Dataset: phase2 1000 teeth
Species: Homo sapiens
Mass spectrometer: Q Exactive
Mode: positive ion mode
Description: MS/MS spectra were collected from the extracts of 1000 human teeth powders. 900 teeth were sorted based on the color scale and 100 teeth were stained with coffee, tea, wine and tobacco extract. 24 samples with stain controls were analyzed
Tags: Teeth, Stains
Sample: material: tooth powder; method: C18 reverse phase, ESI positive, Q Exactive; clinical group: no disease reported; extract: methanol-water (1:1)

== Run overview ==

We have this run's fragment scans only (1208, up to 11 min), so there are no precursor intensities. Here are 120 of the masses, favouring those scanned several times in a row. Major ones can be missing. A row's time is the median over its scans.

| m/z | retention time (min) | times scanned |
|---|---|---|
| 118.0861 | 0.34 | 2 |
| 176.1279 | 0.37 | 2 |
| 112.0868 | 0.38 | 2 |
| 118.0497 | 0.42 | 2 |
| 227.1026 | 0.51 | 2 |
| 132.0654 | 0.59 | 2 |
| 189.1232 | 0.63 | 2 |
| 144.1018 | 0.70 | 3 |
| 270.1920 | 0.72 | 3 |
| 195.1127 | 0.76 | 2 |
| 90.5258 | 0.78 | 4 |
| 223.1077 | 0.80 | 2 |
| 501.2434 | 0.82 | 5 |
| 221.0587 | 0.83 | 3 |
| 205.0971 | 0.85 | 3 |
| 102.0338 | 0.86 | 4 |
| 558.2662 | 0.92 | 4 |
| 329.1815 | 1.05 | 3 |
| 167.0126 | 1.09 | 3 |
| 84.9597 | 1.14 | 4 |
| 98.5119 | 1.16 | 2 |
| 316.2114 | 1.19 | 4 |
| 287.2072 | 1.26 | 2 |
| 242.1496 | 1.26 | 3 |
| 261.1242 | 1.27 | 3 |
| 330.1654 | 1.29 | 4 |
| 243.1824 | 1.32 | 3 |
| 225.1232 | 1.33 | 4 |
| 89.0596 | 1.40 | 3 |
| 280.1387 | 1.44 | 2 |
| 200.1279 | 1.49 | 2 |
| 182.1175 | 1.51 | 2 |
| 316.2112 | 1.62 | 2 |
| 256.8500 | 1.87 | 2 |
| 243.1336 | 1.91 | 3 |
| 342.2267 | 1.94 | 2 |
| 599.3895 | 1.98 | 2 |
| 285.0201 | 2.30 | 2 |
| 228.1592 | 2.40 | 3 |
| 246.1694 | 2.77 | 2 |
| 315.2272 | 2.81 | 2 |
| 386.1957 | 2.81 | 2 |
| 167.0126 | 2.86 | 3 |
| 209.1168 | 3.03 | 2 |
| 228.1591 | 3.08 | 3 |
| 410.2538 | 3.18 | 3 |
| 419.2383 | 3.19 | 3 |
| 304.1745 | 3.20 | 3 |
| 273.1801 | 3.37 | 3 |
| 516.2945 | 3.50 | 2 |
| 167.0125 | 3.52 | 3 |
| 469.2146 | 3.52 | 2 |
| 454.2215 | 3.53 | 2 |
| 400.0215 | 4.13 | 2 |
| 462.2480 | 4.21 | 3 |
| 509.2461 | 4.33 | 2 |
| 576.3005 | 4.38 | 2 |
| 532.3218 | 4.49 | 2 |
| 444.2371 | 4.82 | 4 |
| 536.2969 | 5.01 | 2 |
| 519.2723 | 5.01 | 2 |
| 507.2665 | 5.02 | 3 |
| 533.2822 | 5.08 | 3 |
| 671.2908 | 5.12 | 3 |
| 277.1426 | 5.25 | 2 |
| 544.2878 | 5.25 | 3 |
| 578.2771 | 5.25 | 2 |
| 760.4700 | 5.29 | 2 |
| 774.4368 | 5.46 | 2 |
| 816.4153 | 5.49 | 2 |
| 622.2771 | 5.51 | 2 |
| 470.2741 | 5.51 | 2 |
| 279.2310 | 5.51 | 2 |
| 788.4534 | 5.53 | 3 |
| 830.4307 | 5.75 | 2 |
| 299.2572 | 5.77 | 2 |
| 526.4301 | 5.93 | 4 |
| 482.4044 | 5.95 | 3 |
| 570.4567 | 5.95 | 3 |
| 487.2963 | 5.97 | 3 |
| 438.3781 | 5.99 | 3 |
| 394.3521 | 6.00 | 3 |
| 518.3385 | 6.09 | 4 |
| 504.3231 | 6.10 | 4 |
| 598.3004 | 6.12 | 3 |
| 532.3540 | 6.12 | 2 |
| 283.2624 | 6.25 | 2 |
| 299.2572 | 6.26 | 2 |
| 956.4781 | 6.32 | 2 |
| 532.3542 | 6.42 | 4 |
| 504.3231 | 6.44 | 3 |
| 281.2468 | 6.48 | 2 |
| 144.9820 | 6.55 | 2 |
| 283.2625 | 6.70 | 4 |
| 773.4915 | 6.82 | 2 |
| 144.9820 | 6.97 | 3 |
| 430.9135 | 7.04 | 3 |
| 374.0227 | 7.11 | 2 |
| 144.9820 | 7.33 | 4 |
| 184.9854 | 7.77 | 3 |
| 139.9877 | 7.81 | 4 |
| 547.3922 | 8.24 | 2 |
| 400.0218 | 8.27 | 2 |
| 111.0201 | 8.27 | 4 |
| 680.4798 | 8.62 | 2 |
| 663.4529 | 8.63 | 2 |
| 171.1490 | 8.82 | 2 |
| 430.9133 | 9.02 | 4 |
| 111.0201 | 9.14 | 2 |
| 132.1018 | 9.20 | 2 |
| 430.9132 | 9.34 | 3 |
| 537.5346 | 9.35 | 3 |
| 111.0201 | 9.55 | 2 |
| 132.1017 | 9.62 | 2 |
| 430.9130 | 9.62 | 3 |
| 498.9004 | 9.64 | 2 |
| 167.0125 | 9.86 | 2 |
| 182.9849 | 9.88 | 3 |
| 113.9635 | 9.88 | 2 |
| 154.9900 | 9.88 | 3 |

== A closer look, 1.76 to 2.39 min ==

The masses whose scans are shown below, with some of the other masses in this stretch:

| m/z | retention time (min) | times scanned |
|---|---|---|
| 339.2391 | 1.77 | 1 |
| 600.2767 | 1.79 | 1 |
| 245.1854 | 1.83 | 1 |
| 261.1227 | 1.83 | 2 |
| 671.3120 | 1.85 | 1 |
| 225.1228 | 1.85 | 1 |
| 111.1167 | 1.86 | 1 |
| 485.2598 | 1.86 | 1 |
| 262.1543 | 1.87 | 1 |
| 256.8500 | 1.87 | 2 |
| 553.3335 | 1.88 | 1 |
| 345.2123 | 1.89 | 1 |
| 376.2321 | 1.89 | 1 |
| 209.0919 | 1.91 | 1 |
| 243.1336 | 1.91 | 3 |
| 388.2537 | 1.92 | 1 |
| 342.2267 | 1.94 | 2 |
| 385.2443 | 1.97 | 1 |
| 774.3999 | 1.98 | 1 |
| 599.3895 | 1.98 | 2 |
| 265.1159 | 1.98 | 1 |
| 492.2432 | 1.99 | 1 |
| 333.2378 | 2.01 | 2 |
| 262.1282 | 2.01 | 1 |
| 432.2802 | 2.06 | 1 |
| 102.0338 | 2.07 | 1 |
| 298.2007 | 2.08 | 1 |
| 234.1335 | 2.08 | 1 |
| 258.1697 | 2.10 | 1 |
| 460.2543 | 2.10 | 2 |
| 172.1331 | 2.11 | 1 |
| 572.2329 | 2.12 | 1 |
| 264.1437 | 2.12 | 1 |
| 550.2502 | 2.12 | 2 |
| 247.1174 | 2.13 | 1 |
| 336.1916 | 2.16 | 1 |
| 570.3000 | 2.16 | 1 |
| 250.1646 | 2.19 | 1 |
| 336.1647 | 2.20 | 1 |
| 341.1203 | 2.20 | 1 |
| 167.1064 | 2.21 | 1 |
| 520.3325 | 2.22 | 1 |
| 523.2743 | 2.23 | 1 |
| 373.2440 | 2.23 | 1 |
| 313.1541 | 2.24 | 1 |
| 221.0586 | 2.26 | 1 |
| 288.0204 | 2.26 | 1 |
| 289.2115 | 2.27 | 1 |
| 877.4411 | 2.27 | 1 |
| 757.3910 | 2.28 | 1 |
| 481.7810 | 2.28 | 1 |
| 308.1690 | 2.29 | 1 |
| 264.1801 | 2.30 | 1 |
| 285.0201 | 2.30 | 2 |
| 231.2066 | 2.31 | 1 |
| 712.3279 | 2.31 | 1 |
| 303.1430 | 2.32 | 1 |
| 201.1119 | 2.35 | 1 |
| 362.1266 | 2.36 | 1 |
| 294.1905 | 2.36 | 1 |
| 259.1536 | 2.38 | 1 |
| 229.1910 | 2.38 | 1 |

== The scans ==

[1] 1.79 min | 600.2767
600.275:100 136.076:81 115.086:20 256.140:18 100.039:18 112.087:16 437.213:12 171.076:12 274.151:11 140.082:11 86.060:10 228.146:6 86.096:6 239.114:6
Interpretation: Ion C28H38N7O8+, likely [M+H]+ of C28H37N7O8; structure open. (p = 0.92).
Candidates for C28H37N7O8 [M+H]+, with the chance of each:
  CC(=O)NCC(=O)NC(CCCNC(=N)N)C(=O)NC(Cc1ccc(O)cc1)C(=O)NC(Cc1ccc(O)cc1)C(=O)O (in silico) 0.17
  something else 0.83
Peak formulas, by exact mass:
  600.275 = C28H38N7O8+ precursor
  437.213 = C19H29N6O6+
  274.151 = C10H20N5O4+
  239.114 = C10H15N4O3+
  228.146 = C9H18N5O2+
  171.076 = C7H11N2O3+
  140.082 = C6H10N3O+
  136.076 = C8H10NO+
  115.086 = C5H11N2O+
  112.087 = C5H10N3+
  100.039 = C4H6NO2+
  86.096 = C5H12N+
  86.060 = C4H8NO+

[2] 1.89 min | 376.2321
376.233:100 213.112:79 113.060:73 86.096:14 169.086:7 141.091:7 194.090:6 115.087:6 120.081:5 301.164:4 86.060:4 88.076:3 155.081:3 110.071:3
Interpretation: Ranked ion formulas (unconfirmed): C18H34NO7+ 0.55. Assuming C18H34NO7+: assigned ions: 301.164 C15H25O6+, 213.112 C11H17O4+, 169.086 C9H13O3+, 141.091 C8H13O2+, 113.060 C6H9O2+. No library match.

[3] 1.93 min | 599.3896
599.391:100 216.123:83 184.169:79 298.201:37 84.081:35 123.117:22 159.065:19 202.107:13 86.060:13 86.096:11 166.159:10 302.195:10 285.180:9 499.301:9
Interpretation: Tentative composition C31H55N2O9+. (p = 0.67).
Peak formulas, by exact mass:
  599.391 = C31H55N2O9+ precursor
  499.301 = C25H43N2O8+
  302.195 = C15H28NO5+
  298.201 = C16H28NO4+
  285.180 = C14H25N2O4+
  216.123 = C10H18NO4+
  202.107 = C9H16NO4+
  184.169 = C11H22NO+
  166.159 = C11H20N+
  159.065 = C7H11O4+
  123.117 = C9H15+
  86.096 = C5H12N+
  86.060 = C4H8NO+
  84.081 = C5H10N+

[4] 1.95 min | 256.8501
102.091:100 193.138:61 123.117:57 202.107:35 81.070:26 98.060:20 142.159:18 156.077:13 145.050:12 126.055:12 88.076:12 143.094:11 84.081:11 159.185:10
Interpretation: No formula scored well. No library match.

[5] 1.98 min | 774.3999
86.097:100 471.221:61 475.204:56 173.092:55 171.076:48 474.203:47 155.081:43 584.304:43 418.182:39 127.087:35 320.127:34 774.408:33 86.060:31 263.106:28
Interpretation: Fragments with one fitting formula: 173.092 C7H13N2O3+, 171.076 C7H11N2O3+, 155.081 C7H11N2O2+, 127.087 C6H11N2O+, 86.097 C5H12N+, 86.060 C4H8NO+. Often a marker: 86.097 (leucine or isoleucine immonium); isomers are possible. No formula scored well. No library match.

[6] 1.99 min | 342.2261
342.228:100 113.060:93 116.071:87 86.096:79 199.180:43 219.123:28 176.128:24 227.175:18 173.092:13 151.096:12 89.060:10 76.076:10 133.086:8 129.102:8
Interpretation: Ranked ion formulas (unconfirmed): C18H32NO5+ 0.50. Assuming C18H32NO5+: peaks explained: 219.123 C10H19O5+, 176.128 C8H18NO3+, 151.096 C6H15O4+, 113.060 C6H9O2+. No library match.

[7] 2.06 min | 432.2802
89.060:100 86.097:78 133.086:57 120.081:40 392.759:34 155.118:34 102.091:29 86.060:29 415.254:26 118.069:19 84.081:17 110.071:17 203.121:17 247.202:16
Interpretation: Tentative composition C18H42NO10+. (p = 0.82).
Peak formulas, by exact mass:
  415.254 = C18H39O10+ (loss of NH3)
  133.086 = C6H13O3+
  89.060 = C4H9O2+

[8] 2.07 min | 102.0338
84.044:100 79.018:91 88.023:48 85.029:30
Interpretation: No formula scored well. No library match.

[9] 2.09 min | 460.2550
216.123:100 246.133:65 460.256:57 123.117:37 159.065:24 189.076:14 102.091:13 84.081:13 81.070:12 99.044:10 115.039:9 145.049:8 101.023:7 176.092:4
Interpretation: Tentative composition C22H38NO9+. (p = 0.87).
Peak formulas, by exact mass:
  460.256 = C22H38NO9+ precursor
  246.133 = C11H20NO5+
  216.123 = C10H18NO4+
  189.076 = C8H13O5+
  176.092 = C7H14NO4+
  159.065 = C7H11O4+
  145.049 = C6H9O4+
  123.117 = C9H15+
  115.039 = C5H7O3+
  102.091 = C5H12NO+
  101.023 = C4H5O3+
  99.044 = C5H7O2+
  84.081 = C5H10N+
  81.070 = C6H9+

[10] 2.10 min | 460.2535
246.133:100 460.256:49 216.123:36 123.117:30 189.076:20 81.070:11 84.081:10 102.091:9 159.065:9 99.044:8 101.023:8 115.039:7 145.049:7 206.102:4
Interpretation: Ion C22H38NO9+, likely [M+H]+ of C22H37NO9; structure open. (p = 0.87).
Candidates for C22H37NO9 [M+H]+, with the chance of each:
  COC(=O)CCC(=O)OC1CC(C)(C)N(CCOC(=O)CCC(=O)OCCO)C(C)(C)C1 (in silico) 0.20
  something else 0.80
Peak formulas, by exact mass:
  460.256 = C22H38NO9+ precursor
  246.133 = C11H20NO5+
  216.123 = C10H18NO4+
  206.102 = C8H16NO5+
  189.076 = C8H13O5+
  159.065 = C7H11O4+
  145.049 = C6H9O4+
  123.117 = C9H15+
  115.039 = C5H7O3+
  102.091 = C5H12NO+
  101.023 = C4H5O3+
  99.044 = C5H7O2+
  84.081 = C5H10N+
  81.070 = C6H9+

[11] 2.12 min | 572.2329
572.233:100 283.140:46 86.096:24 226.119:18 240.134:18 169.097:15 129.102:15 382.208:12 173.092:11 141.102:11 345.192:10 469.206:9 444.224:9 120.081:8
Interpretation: Ion C25H35N5NaO9+, likely [M+Na]+ of C25H35N5O9; structure open. (p = 0.88).
Peak formulas, by exact mass:
  572.233 = C25H35N5NaO9+ precursor
  240.134 = C11H18N3O3+
  226.119 = C10H16N3O3+
  173.092 = C7H13N2O3+
  169.097 = C8H13N2O2+
  141.102 = C7H13N2O+
  129.102 = C6H13N2O+
  120.081 = C8H10N+
  86.096 = C5H12N+

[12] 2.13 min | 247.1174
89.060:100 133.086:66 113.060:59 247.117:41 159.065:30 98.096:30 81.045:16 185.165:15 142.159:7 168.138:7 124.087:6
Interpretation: Tentative composition C11H19O6+. (p = 0.60).
Candidates for C11H18O6 [M+H]+, with the chance of each:
  O=C1CCCC(=O)OCCOCCOCCO1 (in silico) 0.09
  CC1CC(=O)OCCOCCOCCOC1=O (in silico) 0.03
  something else 0.88
Peak formulas, by exact mass:
  247.117 = C11H19O6+ precursor
  159.065 = C7H11O4+ (loss of C4H8O2)
  133.086 = C6H13O3+
  113.060 = C6H9O2+
  89.060 = C4H9O2+

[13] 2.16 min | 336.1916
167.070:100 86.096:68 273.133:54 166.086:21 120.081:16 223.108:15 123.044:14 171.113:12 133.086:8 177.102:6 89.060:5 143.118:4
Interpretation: [M+H]+ of C17H25N3O4; a weak lead is Ile-Gly-Phe, CCC(C)C(N)C(=O)NCC(=O)NC(Cc1ccccc1)C(=O)O or something close to it. (p = 0.53). Likely class: Polypeptides. This scan alone may not settle the call.
Peak formulas, by exact mass:
  223.108 = C11H15N2O3+
  177.102 = C10H13N2O+
  171.113 = C8H15N2O2+
  167.070 = C9H11O3+
  166.086 = C9H12NO2+
  123.044 = C7H7O2+
  120.081 = C8H10N+
  86.096 = C5H12N+

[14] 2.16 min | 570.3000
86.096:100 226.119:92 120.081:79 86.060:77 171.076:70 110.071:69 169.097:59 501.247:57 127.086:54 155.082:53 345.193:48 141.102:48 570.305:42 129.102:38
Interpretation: Fragments with one fitting formula: 171.076 C7H11N2O3+, 169.097 C8H13N2O2+, 155.082 C7H11N2O2+, 141.102 C7H13N2O+, 129.102 C6H13N2O+, 127.086 C6H11N2O+, 120.081 C8H10N+, 86.096 C5H12N+, 86.060 C4H8NO+. Often a marker: 120.081 (phenylalanine immonium), 86.096 (leucine or isoleucine immonium); isomers are possible. No formula scored well. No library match.

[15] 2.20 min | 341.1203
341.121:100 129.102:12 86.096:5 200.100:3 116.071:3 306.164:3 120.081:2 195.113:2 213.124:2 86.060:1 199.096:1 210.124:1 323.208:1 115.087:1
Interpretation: Fragments with one fitting formula: 129.102 C6H13N2O+, 120.081 C8H10N+, 116.071 C5H10NO2+, 86.096 C5H12N+, 86.060 C4H8NO+. Often a marker: 86.096 (leucine or isoleucine immonium); isomers are possible. Ranked ion formulas (unconfirmed): C12H17N6O6+ 0.27. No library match.

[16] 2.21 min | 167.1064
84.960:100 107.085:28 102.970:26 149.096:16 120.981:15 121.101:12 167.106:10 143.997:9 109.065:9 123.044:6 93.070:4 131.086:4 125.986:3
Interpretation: Ion C10H15O2+, likely [M+H]+ of C10H14O2; structure open. Much of the strong signal is not assigned to this ion.

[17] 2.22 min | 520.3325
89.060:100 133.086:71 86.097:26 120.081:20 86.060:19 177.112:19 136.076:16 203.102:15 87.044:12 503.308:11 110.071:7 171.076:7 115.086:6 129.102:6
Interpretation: The ion is C22H50NO12+. (p = 1.00). Likely class: Organooxygen compounds.
Peak formulas, by exact mass:
  503.308 = C22H47O12+ (loss of NH3)
  177.112 = C8H17O4+
  133.086 = C6H13O3+
  89.060 = C4H9O2+
  87.044 = C4H7O2+

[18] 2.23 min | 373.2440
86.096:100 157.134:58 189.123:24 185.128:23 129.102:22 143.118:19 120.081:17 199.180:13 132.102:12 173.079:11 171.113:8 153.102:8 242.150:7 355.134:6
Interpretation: Ion C17H33N4O5+, likely [M+H]+ of C17H32N4O5; structure open. (p = 0.96). Likely class: Polypeptides.
Peak formulas, by exact mass:
  242.150 = C11H20N3O3+
  199.180 = C11H23N2O+
  189.123 = C8H17N2O3+
  185.128 = C9H17N2O2+
  171.113 = C8H15N2O2+
  157.134 = C8H17N2O+
  153.102 = C8H13N2O+
  143.118 = C7H15N2O+
  132.102 = C6H14NO2+
  129.102 = C6H13N2O+
  120.081 = C8H10N+
  86.096 = C5H12N+

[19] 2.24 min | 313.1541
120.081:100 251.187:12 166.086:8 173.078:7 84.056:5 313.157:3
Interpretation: Phe-Phe, NC(Cc1ccccc1)C(=O)NC(Cc1ccccc1)C(=O)O or a close isomer (C18H20N2O3, [M+H]+). (p = 0.92). Likely class: Carboxylic acids and derivatives.
Peak formulas, by exact mass:
  313.157 = C18H21N2O3+ precursor
  166.086 = C9H12NO2+
  120.081 = C8H10N+

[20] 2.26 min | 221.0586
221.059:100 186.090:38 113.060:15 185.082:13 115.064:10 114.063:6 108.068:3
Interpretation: Tentative composition C10H10ClN4+. (p = 0.64).
Candidates for C10H9ClN4 [M+H]+, with the chance of each:
  4-N-(6-chloropyridazin-3-yl)benzene-1,4-diamine, Nc1ccc(Nc2ccc(Cl)nn2)cc1 0.12
  Nc1ccc(Nc2nccc(Cl)n2)cc1 (in silico) 0.03
  something else 0.85
Peak formulas, by exact mass:
  221.059 = C10H10ClN4+ precursor
  186.090 = C10H10N4+•
  185.082 = C10H9N4+ (loss of HCl)

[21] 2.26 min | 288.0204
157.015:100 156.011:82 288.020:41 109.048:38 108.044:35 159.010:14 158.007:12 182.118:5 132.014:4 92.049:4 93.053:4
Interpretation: [M+H]+ of C10H10ClN3O3S, probably Cc1onc(NS(=O)(=O)c2ccc(N)cc2)c1Cl. (p = 0.73).
Candidates for C10H10ClN3O3S [M+H]+, with the chance of each:
  Cc1onc(NS(=O)(=O)c2ccc(N)cc2)c1Cl 0.73
  something else 0.27
Peak formulas, by exact mass:
  288.020 = C10H11ClN3O3S+ precursor
  159.010 = C6H7O3S+
  156.011 = C6H6NO2S+ from *S(=O)(=O)c1ccc(N)cc1
  108.044 = C6H6NO+
  92.049 = C6H6N+ from *c1ccc(N)cc1

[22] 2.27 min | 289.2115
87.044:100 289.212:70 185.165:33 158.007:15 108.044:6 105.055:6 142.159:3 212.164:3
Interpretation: Ion C14H29N2O4+, likely [M+H]+ of C14H28N2O4; structure open. (p = 0.84). Likely class: Carboxylic acids and derivatives.
Candidates for C14H28N2O4 [M+H]+, with the chance of each:
  CC(=O)OCCOC(=O)NCCCCCCCCCN (in silico) 0.16
  something else 0.84
Peak formulas, by exact mass:
  289.212 = C14H29N2O4+ precursor
  185.165 = C10H21N2O+
  108.044 = C6H6NO+
  105.055 = C4H9O3+
  87.044 = C4H7O2+

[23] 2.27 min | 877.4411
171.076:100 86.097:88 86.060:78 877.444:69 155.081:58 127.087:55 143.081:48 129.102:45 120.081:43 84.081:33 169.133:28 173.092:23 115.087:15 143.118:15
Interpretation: Fragments with one fitting formula: 171.076 C7H11N2O3+, 143.118 C7H15N2O+, 143.081 C6H11N2O2+, 129.102 C6H13N2O+, 127.087 C6H11N2O+, 120.081 C8H10N+, 115.087 C5H11N2O+, 86.097 C5H12N+, 86.060 C4H8NO+, 84.081 C5H10N+. Often a marker: 120.081 (phenylalanine immonium), 86.097 (leucine or isoleucine immonium), 84.081 (lysine or pipecolate immonium); isomers are possible. No formula scored well. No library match.

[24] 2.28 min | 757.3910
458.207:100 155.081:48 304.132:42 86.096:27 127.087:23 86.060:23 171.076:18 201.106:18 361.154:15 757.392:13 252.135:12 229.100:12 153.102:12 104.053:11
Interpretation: Fragments with one fitting formula: 171.076 C7H11N2O3+, 155.081 C7H11N2O2+, 153.102 C8H13N2O+, 127.087 C6H11N2O+, 86.096 C5H12N+, 86.060 C4H8NO+. Often a marker: 86.096 (leucine or isoleucine immonium); isomers are possible. No formula scored well. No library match.

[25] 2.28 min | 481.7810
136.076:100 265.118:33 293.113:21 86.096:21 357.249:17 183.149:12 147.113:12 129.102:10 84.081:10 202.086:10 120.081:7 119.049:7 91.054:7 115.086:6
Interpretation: Fragments with one fitting formula: 147.113 C6H15N2O2+, 136.076 C8H10NO+, 129.102 C6H13N2O+, 120.081 C8H10N+, 115.086 C5H11N2O+, 91.054 C7H7+, 86.096 C5H12N+, 84.081 C5H10N+. Often a marker: 136.076 (tyrosine immonium), 86.096 (leucine or isoleucine immonium); isomers are possible. No formula scored well. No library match.

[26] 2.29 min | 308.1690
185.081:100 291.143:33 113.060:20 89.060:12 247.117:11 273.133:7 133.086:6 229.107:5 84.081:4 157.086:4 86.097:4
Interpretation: Tentative composition C13H26NO7+. This scan alone may not settle the call. Much of the strong signal is not assigned to this ion.

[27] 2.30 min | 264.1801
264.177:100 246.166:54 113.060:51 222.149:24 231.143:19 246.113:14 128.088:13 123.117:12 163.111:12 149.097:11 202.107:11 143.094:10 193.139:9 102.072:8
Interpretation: Fragments with one fitting formula: 123.117 C9H15+. No formula scored well. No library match.

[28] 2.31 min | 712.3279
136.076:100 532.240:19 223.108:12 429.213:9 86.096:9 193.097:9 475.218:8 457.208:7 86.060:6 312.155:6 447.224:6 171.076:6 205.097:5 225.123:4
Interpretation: Ion C34H46N7O10+, likely [M+H]+ of C34H45N7O10; structure open. (p = 0.88).
Candidates for C34H45N7O10 [M+H]+, with the chance of each:
  CC(C)CC(NC(=O)C1CCC(=O)N1)C(=O)NC(CO)C(=O)NC(Cc1ccc(O)cc1)C(=O)NCC(=O)NC(Cc1ccc(O)cc1)C(N)=O (in silico) 0.11
  CCC(C)C(NC(=O)C1CCC(=O)N1)C(=O)NC(CO)C(=O)NC(Cc1ccc(O)cc1)C(=O)NCC(=O)NC(Cc1ccc(O)cc1)C(N)=O (in silico) 0.03
  something else 0.86
Peak formulas, by exact mass:
  532.240 = C25H34N5O8+
  475.218 = C23H31N4O7+
  312.155 = C14H22N3O5+
  225.123 = C11H17N2O3+
  223.108 = C11H15N2O3+
  205.097 = C11H13N2O2+
  193.097 = C10H13N2O2+
  171.076 = C7H11N2O3+
  136.076 = C8H10NO+
  86.096 = C5H12N+
  86.060 = C4H8NO+

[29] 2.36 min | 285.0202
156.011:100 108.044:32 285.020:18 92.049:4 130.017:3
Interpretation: Putatively Sulfachloropyridazine (C10H9ClN4O2S, [M+H]+): c1cc(N)ccc1S(=O)(=O)Nc1ccc(Cl)nn1. Belongs to Benzene and substituted derivatives.
Peak formulas, by exact mass:
  285.020 = C10H10ClN4O2S+ precursor
  156.011 = C6H6NO2S+ from *S(=O)(=O)c1ccc(N)cc1
  130.017 = C4H5ClN3+ from *Nc1ccc(Cl)nn1
  108.044 = C6H6NO+
  92.049 = C6H6N+ from *c1ccc(N)cc1

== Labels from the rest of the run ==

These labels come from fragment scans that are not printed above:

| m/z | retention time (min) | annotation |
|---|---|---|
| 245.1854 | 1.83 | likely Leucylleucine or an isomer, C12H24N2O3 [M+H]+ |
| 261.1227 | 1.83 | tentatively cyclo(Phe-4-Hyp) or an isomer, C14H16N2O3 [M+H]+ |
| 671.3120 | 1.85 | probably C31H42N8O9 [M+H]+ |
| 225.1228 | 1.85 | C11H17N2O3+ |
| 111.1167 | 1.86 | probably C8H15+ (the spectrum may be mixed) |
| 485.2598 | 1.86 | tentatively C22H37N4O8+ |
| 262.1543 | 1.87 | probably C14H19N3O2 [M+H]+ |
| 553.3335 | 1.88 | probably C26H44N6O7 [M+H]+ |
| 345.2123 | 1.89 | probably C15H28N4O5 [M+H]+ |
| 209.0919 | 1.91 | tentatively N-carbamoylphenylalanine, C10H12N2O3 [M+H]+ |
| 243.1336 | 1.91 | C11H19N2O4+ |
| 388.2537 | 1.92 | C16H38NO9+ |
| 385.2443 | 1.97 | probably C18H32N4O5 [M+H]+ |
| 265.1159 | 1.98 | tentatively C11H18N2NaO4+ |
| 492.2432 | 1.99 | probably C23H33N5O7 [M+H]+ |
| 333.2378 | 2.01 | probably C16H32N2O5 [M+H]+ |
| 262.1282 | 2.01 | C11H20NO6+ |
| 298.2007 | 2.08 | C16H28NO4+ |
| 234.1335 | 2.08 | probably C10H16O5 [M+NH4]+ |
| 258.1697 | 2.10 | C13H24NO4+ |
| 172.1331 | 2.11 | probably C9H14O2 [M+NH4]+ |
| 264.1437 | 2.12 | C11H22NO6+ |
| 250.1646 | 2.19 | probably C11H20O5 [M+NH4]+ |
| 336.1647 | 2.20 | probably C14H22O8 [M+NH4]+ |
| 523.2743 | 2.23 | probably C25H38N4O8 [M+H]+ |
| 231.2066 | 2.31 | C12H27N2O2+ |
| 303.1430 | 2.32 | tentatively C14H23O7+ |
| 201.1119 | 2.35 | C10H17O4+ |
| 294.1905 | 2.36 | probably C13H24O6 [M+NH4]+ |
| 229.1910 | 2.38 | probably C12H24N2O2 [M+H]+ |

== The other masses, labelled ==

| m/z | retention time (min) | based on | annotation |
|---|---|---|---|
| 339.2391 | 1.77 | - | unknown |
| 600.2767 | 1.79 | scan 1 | probably C28H37N7O8 [M+H]+ |
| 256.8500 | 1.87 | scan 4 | unknown |
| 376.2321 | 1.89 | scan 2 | unknown |
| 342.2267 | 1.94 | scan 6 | unknown |
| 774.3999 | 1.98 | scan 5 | unknown |
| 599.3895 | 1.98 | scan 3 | tentatively C31H55N2O9+ |
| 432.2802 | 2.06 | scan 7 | tentatively C18H42NO10+ |
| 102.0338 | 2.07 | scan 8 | unknown |
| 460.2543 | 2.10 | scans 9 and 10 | probably C22H37NO9 [M+H]+ |
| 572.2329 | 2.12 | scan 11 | probably C25H35N5O9 [M+Na]+ |
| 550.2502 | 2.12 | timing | probably [M+H]+ of the molecule that gives 572.2329 (C25H35N5O9) |
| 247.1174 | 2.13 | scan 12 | tentatively C11H19O6+ |
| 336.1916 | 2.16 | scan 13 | tentatively Ile-Gly-Phe or an isomer, C17H25N3O4 [M+H]+ |
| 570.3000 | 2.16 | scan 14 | unknown |
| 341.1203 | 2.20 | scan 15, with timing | probably [M+Na]+ of the molecule that gives 336.1647 (C14H22O8) |
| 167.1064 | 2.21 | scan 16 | probably C10H14O2 [M+H]+ (the spectrum may be mixed) |
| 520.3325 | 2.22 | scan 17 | C22H50NO12+ |
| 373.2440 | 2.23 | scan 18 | probably C17H32N4O5 [M+H]+ |
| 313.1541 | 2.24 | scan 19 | Phe-Phe or an isomer, C18H20N2O3 [M+H]+ |
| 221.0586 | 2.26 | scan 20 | tentatively C10H10ClN4+ |
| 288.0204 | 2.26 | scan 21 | likely Cc1onc(NS(=O)(=O)c2ccc(N)cc2)c1Cl, C10H10ClN3O3S [M+H]+, often an added standard |
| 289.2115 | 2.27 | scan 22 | probably C14H28N2O4 [M+H]+ |
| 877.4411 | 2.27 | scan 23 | unknown |
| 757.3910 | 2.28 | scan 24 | unknown |
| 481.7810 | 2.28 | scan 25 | unknown |
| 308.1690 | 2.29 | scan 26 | tentatively C13H26NO7+ (the spectrum may be mixed) |
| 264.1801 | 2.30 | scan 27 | unknown |
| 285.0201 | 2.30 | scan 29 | putatively Sulfachloropyridazine, C10H9ClN4O2S [M+H]+, often an added standard |
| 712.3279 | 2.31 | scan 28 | probably C34H45N7O10 [M+H]+ |
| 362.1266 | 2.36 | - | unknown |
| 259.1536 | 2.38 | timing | probably [M+H-H2O]+ of the molecule that gives 294.1905 (C13H24O6) |

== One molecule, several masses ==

- At 2.12 min, 2 masses probably come from one molecule, C25H35N5O9: 572.2329 [M+Na]+ and 550.2502 [M+H]+.
- At 2.20 min, 2 masses probably come from one molecule, C14H22O8: 336.1647 [M+NH4]+ and 341.1203 [M+Na]+.
- At 2.36 min, 2 masses probably come from one molecule, C13H24O6: 294.1905 [M+NH4]+ and 259.1536 [M+H-H2O]+.